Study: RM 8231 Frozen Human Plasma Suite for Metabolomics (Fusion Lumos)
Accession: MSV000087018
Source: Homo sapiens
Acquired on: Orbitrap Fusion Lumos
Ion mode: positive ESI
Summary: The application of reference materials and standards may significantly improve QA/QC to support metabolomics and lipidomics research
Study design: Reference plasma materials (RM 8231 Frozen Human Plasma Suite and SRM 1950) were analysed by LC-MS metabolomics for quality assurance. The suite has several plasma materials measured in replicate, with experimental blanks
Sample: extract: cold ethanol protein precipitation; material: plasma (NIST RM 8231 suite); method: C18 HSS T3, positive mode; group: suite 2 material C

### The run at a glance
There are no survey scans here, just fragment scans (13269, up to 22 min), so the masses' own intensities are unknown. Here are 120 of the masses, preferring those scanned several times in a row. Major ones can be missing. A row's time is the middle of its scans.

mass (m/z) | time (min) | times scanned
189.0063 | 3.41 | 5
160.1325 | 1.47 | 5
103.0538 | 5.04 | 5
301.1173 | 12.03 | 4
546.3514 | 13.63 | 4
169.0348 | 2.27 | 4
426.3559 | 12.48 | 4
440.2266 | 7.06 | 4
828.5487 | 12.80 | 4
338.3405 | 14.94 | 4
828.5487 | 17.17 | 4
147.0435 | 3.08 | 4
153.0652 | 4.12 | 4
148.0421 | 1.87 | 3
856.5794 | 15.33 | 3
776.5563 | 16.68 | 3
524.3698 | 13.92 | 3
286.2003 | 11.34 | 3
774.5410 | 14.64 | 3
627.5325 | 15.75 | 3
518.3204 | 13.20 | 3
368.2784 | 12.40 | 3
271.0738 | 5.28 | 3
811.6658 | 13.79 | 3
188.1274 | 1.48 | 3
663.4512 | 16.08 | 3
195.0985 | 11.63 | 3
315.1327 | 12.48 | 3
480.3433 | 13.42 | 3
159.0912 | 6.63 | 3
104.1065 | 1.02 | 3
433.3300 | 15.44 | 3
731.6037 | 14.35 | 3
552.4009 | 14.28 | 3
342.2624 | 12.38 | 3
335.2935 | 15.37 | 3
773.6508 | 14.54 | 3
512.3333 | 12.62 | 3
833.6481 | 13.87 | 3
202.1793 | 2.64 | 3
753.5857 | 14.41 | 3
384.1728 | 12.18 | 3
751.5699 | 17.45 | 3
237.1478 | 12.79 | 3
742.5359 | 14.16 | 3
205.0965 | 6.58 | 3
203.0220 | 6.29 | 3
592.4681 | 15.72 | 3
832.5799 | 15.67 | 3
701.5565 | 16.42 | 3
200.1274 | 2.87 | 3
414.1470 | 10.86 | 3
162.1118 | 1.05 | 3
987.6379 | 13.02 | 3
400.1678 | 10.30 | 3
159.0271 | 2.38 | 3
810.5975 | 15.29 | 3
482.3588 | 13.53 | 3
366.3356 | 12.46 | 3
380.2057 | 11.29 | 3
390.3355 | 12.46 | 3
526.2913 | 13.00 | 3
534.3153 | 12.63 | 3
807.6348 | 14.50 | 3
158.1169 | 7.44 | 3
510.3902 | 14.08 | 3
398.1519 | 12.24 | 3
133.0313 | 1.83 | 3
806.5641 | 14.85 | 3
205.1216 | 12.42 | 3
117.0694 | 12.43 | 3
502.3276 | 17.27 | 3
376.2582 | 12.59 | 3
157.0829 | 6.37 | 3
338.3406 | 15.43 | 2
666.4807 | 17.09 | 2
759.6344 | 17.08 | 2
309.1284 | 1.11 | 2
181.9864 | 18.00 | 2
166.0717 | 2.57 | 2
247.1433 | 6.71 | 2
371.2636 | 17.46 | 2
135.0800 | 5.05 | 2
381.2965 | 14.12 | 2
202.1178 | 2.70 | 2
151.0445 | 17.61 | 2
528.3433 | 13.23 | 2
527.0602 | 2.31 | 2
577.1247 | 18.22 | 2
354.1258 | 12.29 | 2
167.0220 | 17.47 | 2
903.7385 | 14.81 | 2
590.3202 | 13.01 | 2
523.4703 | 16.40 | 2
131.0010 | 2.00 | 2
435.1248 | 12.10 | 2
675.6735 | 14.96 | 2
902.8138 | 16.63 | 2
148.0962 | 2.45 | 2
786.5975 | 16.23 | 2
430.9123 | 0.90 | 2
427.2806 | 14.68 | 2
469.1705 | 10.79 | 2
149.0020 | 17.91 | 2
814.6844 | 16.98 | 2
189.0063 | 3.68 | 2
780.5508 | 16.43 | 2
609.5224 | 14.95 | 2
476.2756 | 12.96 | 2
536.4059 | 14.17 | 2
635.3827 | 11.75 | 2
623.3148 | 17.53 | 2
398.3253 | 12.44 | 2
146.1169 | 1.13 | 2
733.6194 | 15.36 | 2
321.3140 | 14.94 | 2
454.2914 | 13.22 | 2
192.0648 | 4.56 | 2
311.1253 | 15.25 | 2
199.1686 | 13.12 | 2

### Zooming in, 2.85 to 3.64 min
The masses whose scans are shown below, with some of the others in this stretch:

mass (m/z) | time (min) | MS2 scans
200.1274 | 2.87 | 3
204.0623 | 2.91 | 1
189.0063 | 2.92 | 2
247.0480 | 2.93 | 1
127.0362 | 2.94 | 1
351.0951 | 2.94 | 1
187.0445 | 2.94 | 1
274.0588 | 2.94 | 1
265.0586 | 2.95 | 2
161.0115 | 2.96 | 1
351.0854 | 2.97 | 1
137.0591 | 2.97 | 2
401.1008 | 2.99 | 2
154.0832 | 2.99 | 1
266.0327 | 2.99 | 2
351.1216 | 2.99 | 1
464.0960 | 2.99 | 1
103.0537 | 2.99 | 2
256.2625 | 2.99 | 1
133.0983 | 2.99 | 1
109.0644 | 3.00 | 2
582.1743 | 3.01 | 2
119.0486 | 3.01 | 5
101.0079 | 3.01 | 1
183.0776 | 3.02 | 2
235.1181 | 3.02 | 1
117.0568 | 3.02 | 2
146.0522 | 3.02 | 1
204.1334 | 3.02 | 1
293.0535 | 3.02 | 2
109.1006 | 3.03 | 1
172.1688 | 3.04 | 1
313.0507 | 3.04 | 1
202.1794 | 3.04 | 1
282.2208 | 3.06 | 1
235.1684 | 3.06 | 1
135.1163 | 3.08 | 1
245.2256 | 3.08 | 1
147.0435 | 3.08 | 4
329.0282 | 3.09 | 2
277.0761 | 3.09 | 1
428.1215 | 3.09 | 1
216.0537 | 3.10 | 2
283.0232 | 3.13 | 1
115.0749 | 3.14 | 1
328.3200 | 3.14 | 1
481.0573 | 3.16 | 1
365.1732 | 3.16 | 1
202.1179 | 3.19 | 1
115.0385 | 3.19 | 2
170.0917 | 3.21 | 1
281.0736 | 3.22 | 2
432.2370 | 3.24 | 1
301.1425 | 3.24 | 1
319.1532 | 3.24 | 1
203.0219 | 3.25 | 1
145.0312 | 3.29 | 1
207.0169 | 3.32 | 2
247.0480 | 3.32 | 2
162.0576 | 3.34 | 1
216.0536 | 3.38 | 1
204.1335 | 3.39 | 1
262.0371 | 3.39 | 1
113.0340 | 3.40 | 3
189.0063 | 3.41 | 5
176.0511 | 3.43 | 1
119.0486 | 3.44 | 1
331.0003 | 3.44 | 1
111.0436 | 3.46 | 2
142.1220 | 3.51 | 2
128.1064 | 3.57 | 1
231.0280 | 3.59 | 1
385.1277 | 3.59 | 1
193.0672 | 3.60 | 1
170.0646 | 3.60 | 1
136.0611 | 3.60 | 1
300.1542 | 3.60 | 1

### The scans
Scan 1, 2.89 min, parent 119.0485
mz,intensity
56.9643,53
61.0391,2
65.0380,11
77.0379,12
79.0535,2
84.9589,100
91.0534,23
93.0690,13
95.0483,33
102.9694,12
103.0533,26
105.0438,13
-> Composition C8H7O+; not identified further. May be an in-source fragment. Much of the strong signal is not assigned to this ion.

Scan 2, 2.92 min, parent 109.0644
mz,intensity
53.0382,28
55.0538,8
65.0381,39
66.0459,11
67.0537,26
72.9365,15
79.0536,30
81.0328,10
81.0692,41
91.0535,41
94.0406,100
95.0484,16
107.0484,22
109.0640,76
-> Ion C7H9O+, likely [M+H]+ of C7H8O; structure open. (p = 0.87).
Peak assignments: 53.0382 C4H5+ loss of C3H4O; 55.0538 C4H7+ loss of C3H2O; 65.0381 C5H5+ loss of C2H4O; 67.0537 C5H7+ loss of C2H2O; 79.0536 C6H7+ loss of CH2O; 81.0328 C5H5O+ loss of C2H4; 81.0692 C6H9+ loss of CO; 91.0535 C7H7+ loss of H2O; 94.0406 C6H6O+•; 95.0484 C6H7O+ loss of CH2; 109.0640 C7H9O+ (precursor)

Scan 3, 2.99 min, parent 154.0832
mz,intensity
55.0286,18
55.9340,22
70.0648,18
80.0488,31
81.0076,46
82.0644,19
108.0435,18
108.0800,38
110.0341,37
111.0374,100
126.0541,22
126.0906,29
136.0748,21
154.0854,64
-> Composition C6H13NNaO2+; not identified further. Another ion of the same compound would help confirm this.

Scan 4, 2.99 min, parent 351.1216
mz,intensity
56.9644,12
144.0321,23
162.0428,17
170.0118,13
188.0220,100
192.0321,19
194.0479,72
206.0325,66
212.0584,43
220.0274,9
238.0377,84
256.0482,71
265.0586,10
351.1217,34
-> Likely metal adduct ion. (p = 0.53)

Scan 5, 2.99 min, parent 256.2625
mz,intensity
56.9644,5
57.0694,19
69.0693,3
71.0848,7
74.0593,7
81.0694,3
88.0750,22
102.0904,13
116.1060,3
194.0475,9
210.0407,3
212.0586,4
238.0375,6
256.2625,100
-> [M+H]+ of C16H33NO; a weak lead is Palmitamide, CCCCCCCCCCCCCCCC(N)=O or something close to it. (p = 0.61).
Peak assignments: 57.0694 C4H9+; 69.0693 C5H9+; 71.0848 C5H11+; 74.0593 C3H8NO+; 81.0694 C6H9+; 88.0750 C4H10NO+; 102.0904 C5H12NO+; 116.1060 C6H14NO+; 256.2625 C16H34NO+ (precursor)
Possible structures for C16H33NO [M+H]+ (probability): Palmitamide, CCCCCCCCCCCCCCCC(N)=O (0.40); not listed (0.60)

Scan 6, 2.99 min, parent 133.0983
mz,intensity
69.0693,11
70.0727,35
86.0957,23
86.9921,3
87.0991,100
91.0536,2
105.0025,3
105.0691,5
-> Low-mass fragments fit 86.0957 C5H12N+, 69.0693 C5H9+. Formula: undetermined. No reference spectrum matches.

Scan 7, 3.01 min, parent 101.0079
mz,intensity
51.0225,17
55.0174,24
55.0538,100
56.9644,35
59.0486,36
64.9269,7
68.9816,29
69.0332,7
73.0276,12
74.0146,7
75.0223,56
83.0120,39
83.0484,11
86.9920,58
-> Losses from the precursor: CH4O to 68.9816. Formula: undetermined. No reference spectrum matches.

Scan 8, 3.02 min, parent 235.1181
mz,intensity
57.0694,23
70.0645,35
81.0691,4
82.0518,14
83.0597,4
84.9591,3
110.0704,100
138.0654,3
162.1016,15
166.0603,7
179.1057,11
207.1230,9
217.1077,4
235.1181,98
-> Putatively Cyclo(his-pro) (C11H14N4O2, [M+H]+): C(c1cnc[nH]1)C1NC(=O)C2CCCN2C1=O Isomers are not excluded. (Organic acids and derivatives / Carboxylic acids and derivatives).
Peak assignments: 70.0645 C4H8N+; 83.0597 C4H7N2+; 110.0704 C5H8N3+; 138.0654 C6H8N3O+ loss of C5H7NO; 162.1016 C9H12N3+ loss of C2H3NO2; 166.0603 C7H8N3O2+ loss of C4H7N; 207.1230 C10H15N4O+ loss of CO; 217.1077 C11H13N4O+ loss of H2O; 235.1181 C11H15N4O2+ (precursor)

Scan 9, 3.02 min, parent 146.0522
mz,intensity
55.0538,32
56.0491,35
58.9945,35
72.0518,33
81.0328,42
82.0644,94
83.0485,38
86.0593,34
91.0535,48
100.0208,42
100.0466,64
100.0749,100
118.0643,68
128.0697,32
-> Losses from the precursor: CH2O2 to 100.0466, C2H2O3 to 72.0518. Formula: undetermined. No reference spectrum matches.

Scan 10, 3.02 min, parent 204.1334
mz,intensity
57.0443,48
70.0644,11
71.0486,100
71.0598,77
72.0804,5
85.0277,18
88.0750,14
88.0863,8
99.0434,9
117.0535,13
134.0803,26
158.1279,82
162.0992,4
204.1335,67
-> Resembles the [M+H]+ spectrum of Symmetric dimethylarginine (CN=C(NC)NCCCC(N)C(=O)O, m/z 203.1503); the precursor differs by +O -HN. Formula C8H17N3O3, [M+H]+. The link is tentative.
Peak assignments: 57.0443 C2H5N2+; 70.0644 C4H8N+; 71.0486 C4H7O+; 71.0598 C3H7N2+; 72.0804 C4H10N+; 88.0750 C4H10NO+; 88.0863 C3H10N3+; 117.0535 C5H9O3+ loss of C3H9N3; 134.0803 C5H12NO3+ loss of C3H6N2; 158.1279 C7H16N3O+ loss of CH2O2; 204.1335 C8H18N3O3+ (precursor)

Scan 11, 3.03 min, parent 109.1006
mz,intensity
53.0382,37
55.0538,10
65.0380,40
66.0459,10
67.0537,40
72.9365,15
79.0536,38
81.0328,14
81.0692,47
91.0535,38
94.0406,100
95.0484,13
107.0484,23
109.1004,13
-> Composition C8H13+; not identified further. (p = 0.99).
Peak assignments: 53.0382 C4H5+ loss of C4H8; 55.0538 C4H7+ loss of C4H6; 65.0380 C5H5+ loss of C3H8; 67.0537 C5H7+ loss of C3H6; 79.0536 C6H7+ loss of C2H6; 81.0692 C6H9+ loss of C2H4; 109.1004 C8H13+ (precursor)

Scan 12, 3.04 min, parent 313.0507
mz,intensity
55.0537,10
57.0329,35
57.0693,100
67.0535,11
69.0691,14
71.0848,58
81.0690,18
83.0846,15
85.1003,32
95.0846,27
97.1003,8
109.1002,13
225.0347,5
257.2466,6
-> Low-mass fragments fit 109.1002 C8H13+, 97.1003 C7H13+, 95.0846 C7H11+, 85.1003 C6H13+, 83.0846 C6H11+, 81.0690 C6H9+, 71.0848 C5H11+, 69.0691 C5H9+, 67.0535 C5H7+, 57.0693 C4H9+, 57.0329 C3H5O+, 55.0537 C4H7+. Candidate ion formulas, none certain: C8H13N2O11+, score 0.47; C12H14ClN4O2S+, score 0.36; C9H17N2O6S2+, score 0.10. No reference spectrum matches.

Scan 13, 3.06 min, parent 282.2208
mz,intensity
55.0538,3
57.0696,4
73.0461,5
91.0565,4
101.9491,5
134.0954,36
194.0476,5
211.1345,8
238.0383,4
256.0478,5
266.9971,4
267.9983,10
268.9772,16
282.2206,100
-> Composition C20H28N+; not identified further.

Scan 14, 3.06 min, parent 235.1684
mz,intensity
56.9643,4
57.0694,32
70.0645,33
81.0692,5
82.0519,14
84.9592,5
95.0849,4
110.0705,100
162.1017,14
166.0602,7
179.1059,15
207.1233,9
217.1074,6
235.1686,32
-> Losses from the precursor: C4H8 to 179.1059. Low-mass fragments fit 162.1017 C9H12N3+, 81.0692 C6H9+, 70.0645 C4H8N+, 57.0694 C4H9+. Formula: undetermined. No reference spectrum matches.

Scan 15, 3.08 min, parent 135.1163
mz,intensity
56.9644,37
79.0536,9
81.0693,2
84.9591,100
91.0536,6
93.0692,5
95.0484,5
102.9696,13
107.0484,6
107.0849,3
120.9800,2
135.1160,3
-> Ion formula probably C10H15+. Another ion of the same compound would help confirm this. Much of the strong signal is not assigned to this ion.

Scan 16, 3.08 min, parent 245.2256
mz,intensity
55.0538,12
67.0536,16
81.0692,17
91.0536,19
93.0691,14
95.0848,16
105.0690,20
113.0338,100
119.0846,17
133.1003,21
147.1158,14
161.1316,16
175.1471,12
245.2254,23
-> Composition C18H29+; not identified further. (p = 1.00).
Peak assignments: 55.0538 C4H7+; 67.0536 C5H7+; 81.0692 C6H9+; 91.0536 C7H7+; 93.0691 C7H9+; 95.0848 C7H11+; 105.0690 C8H9+; 119.0846 C9H11+; 133.1003 C10H13+; 147.1158 C11H15+ loss of C7H14; 161.1316 C12H17+ loss of C6H12; 175.1471 C13H19+ loss of C5H10; 245.2254 C18H29+ (precursor)
Possible structures for C18H30O [M+H-H2O]+ (probability): octadeca-6,10,12,15-tetraen-9-ol, CCC=CCC=CC=CC(O)CC=CCCCCC (0.11); octadeca-7,9,12,15-tetraen-6-ol, CCC=CCC=CCC=CC=CC(O)CCCCC (0.10); octadeca-4,6,9,12-tetraen-3-ol, CCCCCC=CCC=CCC=CC=CC(O)CC (0.04); not listed (0.75)

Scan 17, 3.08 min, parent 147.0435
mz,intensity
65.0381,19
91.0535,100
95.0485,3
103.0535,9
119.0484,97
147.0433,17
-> Composition C9H7O2+; not identified further. May be an in-source fragment. (p = 1.00).
Peak assignments: 65.0381 C5H5+ loss of C4H2O2; 91.0535 C7H7+ loss of C2O2; 103.0535 C8H7+ loss of CO2; 119.0484 C8H7O+ loss of CO; 147.0433 C9H7O2+ (precursor)

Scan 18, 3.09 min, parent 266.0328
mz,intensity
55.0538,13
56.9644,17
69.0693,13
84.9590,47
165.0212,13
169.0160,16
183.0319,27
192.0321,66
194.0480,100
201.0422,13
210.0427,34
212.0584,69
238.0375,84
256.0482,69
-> Reads as calcium adduct ion (CaC10H12NO5+). (p = 0.68)

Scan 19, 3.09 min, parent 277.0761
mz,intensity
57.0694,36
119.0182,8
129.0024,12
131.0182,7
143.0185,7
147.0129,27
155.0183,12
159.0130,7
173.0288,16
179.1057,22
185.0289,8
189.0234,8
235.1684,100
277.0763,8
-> Low-mass fragments fit 57.0694 C4H9+. Formula: undetermined. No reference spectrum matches.

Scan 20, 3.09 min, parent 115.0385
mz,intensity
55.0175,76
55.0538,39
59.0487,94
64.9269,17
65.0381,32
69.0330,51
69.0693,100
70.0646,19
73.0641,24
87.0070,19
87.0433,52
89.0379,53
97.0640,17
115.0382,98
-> Losses from the precursor: CO to 87.0433, C2H4 to 87.0070, CH2O2 to 69.0330, C2H4O2 to 55.0175. Low-mass fragments fit 87.0433 C4H7O2+, 87.0070 C3H3O3+, 69.0330 C4H5O+, 65.0381 C5H5+, 59.0487 C3H7O+, 55.0538 C4H7+, 55.0175 C3H3O+. Formula: undetermined. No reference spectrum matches.

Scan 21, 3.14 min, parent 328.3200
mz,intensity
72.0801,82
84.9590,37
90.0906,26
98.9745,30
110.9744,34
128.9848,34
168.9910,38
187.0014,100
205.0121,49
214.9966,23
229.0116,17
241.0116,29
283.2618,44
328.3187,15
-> Composition C20H42NO2+; not identified further. A better scan would help confirm this. Much of the strong signal is not assigned to this ion.

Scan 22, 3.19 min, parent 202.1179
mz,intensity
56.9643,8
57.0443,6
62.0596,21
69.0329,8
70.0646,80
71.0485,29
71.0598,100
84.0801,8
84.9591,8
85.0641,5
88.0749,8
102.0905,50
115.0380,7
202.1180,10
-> Composition C8H16N3O3+; not identified further. (p = 1.00). Likely class: Carboxylic acids and derivatives.
Peak assignments: 57.0443 C2H5N2+; 62.0596 C2H8NO+; 69.0329 C4H5O+; 70.0646 C4H8N+; 71.0485 C4H7O+; 71.0598 C3H7N2+; 84.0801 C5H10N+; 85.0641 C5H9O+; 88.0749 C4H10NO+; 102.0905 C5H12NO+; 115.0380 C5H7O3+ loss of C3H9N3; 202.1180 C8H16N3O3+ (precursor)
Possible structures for C8H15N3O3 [M+H]+ (probability): 2-Oxo-5-(3,3-dimethylguanidine-1-yl)pentanoic acid, CN(C)C(N)=NCCCC(=O)C(=O)O (0.32); 5-(3,3'-dimethylguanidino)-2-oxopentanoate, CN=C(NC)NCCCC(=O)C(=O)O (0.30); not listed (0.38)

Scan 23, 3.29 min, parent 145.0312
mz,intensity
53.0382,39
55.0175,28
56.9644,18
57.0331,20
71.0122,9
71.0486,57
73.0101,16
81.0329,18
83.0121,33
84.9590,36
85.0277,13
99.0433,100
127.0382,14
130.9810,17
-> Composition C6H9O2S+; not identified further. Another ion of the same compound would help confirm this. (p = 0.93).
Peak assignments: 53.0382 C4H5+ loss of C2H4O2S; 55.0175 C3H3O+ loss of C3H6OS; 57.0331 C3H5O+ loss of C3H4OS; 71.0122 C3H3O2+ loss of C3H6S; 71.0486 C4H7O+ loss of C2H2OS; 73.0101 C3H5S+ loss of C3H4O2; 81.0329 C5H5O+ loss of CH4OS; 83.0121 C4H3O2+ loss of C2H6S; 85.0277 C4H5O2+ loss of C2H4S; 99.0433 C5H7O2+ loss of CH2S

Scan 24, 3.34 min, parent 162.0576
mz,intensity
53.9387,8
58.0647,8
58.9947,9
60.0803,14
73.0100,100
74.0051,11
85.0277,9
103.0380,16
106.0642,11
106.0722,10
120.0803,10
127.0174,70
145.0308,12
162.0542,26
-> Likely S-allyl-L-cysteine, C=CCSCC(N)C(=O)O (C6H11NO2S, [M+H]+). (p = 0.70). Likely class: Carboxylic acids and derivatives.
Peak assignments: 58.0647 C3H8N+; 58.9947 C2H3S+; 60.0803 C3H10N+; 73.0100 C3H5S+ loss of C3H7NO2; 74.0051 C2H4NS+ loss of C4H8O2; 85.0277 C4H5O2+ loss of C2H7NS; 145.0308 C6H9O2S+ loss of NH3
Possible structures for C6H11NO2S [M+H]+ (probability): S-allyl-L-cysteine, C=CCSCC(N)C(=O)O (0.70); not listed (0.30)

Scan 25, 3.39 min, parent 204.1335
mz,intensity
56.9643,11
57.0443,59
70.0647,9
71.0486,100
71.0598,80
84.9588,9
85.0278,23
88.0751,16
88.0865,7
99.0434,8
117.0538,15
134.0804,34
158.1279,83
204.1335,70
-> Ion C8H18N3O3+, likely [M+H]+ of C8H17N3O3; structure open. (p = 0.97). Likely class: Hydroxy acids and derivatives.
Peak assignments: 57.0443 C2H5N2+; 70.0647 C4H8N+; 71.0486 C4H7O+; 71.0598 C3H7N2+; 85.0278 C4H5O2+; 88.0751 C4H10NO+; 88.0865 C3H10N3+; 99.0434 C5H7O2+; 117.0538 C5H9O3+ loss of C3H9N3; 134.0804 C5H12NO3+ loss of C3H6N2; 158.1279 C7H16N3O+ loss of CH2O2; 204.1335 C8H18N3O3+ (precursor)
Possible structures for C8H17N3O3 [M+H]+ (probability): CN=C(NC)NCCCC(O)C(=O)O (in silico) (0.19); not listed (0.81)

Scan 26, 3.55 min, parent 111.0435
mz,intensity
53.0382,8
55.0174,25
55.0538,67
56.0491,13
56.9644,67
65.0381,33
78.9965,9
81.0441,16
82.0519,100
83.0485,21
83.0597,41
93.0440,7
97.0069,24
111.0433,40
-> Ion C6H7O2+, likely [M+H]+ of C6H6O2; structure open.

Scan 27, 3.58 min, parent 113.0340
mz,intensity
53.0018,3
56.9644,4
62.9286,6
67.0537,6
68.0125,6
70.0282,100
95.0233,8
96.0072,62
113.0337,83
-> [M+H]+ of C4H4N2O2; best candidate, uncertain: Uracil, O=c1cc[nH]c(=O)[nH]1. (p = 0.61). Likely class: Diazines.
Peak assignments: 68.0125 C3H2NO+ loss of CH3NO; 70.0282 C3H4NO+ loss of HNCO; 95.0233 C4H3N2O+ loss of H2O; 96.0072 C4H2NO2+ loss of NH3; 113.0337 C4H5N2O2+ (precursor)
Possible structures for C4H4N2O2 [M+H]+ (probability): Uracil, O=c1cc[nH]c(=O)[nH]1 (0.61); not listed (0.39)

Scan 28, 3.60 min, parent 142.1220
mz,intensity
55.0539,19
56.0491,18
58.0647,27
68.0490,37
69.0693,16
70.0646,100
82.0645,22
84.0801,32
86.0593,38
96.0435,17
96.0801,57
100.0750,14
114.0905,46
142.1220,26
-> Ion C8H16NO+, likely [M+H]+ of C8H15NO; structure open. (p = 0.79).
Peak assignments: 55.0539 C4H7+ loss of C4H9NO; 56.0491 C3H6N+ loss of C5H10O; 58.0647 C3H8N+ loss of C5H8O; 68.0490 C4H6N+ loss of C4H10O; 69.0693 C5H9+ loss of C3H7NO; 70.0646 C4H8N+ loss of C4H8O; 82.0645 C5H8N+ loss of C3H8O; 84.0801 C5H10N+ loss of C3H6O; 86.0593 C4H8NO+ loss of C4H8; 96.0801 C6H10N+ loss of C2H6O; 100.0750 C5H10NO+ loss of C3H6; 114.0905 C6H12NO+ loss of C2H4; 142.1220 C8H16NO+ (precursor)

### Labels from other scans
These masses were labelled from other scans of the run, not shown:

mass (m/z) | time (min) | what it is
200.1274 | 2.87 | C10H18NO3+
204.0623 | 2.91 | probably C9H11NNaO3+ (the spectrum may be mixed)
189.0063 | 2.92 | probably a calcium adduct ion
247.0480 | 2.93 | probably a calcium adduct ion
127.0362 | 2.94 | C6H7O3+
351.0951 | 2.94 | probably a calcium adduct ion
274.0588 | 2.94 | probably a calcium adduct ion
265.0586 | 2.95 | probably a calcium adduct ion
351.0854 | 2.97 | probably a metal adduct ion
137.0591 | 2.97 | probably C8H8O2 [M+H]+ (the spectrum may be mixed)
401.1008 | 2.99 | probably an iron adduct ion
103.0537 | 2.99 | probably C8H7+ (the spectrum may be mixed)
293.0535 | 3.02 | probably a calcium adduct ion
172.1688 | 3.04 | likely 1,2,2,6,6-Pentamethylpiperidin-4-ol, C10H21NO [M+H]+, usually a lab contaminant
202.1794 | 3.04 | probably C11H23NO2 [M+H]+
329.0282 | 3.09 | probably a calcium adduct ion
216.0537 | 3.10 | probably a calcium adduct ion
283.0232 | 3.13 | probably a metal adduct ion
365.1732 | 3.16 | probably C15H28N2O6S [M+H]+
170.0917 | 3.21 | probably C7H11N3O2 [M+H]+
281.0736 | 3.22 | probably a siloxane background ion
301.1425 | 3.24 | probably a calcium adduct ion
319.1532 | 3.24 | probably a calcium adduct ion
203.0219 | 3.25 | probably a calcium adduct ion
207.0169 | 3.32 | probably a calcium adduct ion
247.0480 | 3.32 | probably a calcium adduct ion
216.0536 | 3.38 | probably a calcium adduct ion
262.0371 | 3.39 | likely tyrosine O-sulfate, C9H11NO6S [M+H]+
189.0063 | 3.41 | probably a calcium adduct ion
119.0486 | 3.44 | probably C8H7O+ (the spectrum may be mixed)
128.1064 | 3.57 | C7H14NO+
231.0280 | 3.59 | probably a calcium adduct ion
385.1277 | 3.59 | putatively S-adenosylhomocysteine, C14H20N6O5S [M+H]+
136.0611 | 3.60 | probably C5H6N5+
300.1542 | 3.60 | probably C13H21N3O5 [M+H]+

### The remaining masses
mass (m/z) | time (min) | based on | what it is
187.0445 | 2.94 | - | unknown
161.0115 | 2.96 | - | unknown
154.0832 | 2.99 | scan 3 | probably C6H13NNaO2+
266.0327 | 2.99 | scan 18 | probably a calcium adduct ion
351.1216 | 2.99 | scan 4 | probably a metal adduct ion
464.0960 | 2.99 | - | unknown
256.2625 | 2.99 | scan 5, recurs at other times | tentatively Palmitamide or an isomer, C16H33NO [M+H]+, usually a lab contaminant (perhaps background, or a peak's tail)
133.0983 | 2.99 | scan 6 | unknown
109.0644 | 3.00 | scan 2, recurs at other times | probably C7H8O [M+H]+ (perhaps background, or a peak's tail)
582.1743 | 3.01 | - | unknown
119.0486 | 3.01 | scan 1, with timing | probably [M+H-H2O]+ of the molecule that gives 137.0591 (C8H8O2)
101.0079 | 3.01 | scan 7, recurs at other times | unknown (perhaps background, or a peak's tail)
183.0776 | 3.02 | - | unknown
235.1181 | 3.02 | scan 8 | putatively Cyclo(his-pro), C11H14N4O2 [M+H]+
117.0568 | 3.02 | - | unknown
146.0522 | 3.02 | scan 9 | unknown
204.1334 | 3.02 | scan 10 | probably C8H17N3O3 [M+H]+
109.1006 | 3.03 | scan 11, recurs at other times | C8H13+ (perhaps background, or a peak's tail)
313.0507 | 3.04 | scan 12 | unknown
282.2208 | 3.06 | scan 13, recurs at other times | probably C20H28N+ (perhaps background, or a peak's tail)
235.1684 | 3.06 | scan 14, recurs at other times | unknown (perhaps background, or a peak's tail)
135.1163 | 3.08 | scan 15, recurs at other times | tentatively C10H15+ (the spectrum may be mixed) (perhaps background, or a peak's tail)
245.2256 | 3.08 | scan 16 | C18H29+
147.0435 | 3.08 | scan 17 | C9H7O2+
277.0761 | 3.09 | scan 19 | unknown
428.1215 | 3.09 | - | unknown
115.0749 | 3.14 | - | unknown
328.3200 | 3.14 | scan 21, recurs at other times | probably C20H42NO2+ (the spectrum may be mixed) (perhaps background, or a peak's tail)
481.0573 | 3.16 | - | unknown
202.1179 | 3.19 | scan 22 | C8H16N3O3+
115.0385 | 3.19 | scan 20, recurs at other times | unknown (perhaps background, or a peak's tail)
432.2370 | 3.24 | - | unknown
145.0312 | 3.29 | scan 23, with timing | probably [M+H-NH3]+ of the molecule that gives 162.0576 (likely S-allyl-L-cysteine)
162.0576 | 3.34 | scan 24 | likely S-allyl-L-cysteine, C6H11NO2S [M+H]+
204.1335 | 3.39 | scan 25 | probably C8H17N3O3 [M+H]+
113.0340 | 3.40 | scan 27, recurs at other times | tentatively Uracil, C4H4N2O2 [M+H]+ (perhaps background, or a peak's tail)
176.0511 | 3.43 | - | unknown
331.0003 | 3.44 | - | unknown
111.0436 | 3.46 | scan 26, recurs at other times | probably C6H6O2 [M+H]+ (perhaps background, or a peak's tail)
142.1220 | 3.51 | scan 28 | probably C8H15NO [M+H]+
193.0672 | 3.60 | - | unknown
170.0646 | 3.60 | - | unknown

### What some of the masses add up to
- At 2.97 min, 2 masses probably come from one molecule, C8H8O2: 137.0591 [M+H]+ and 119.0486 [M+H-H2O]+.
- At 3.34 min, 2 masses probably come from one molecule, likely S-allyl-L-cysteine (C6H11NO2S): 162.0576 [M+H]+ and 145.0312 [M+H-NH3]+.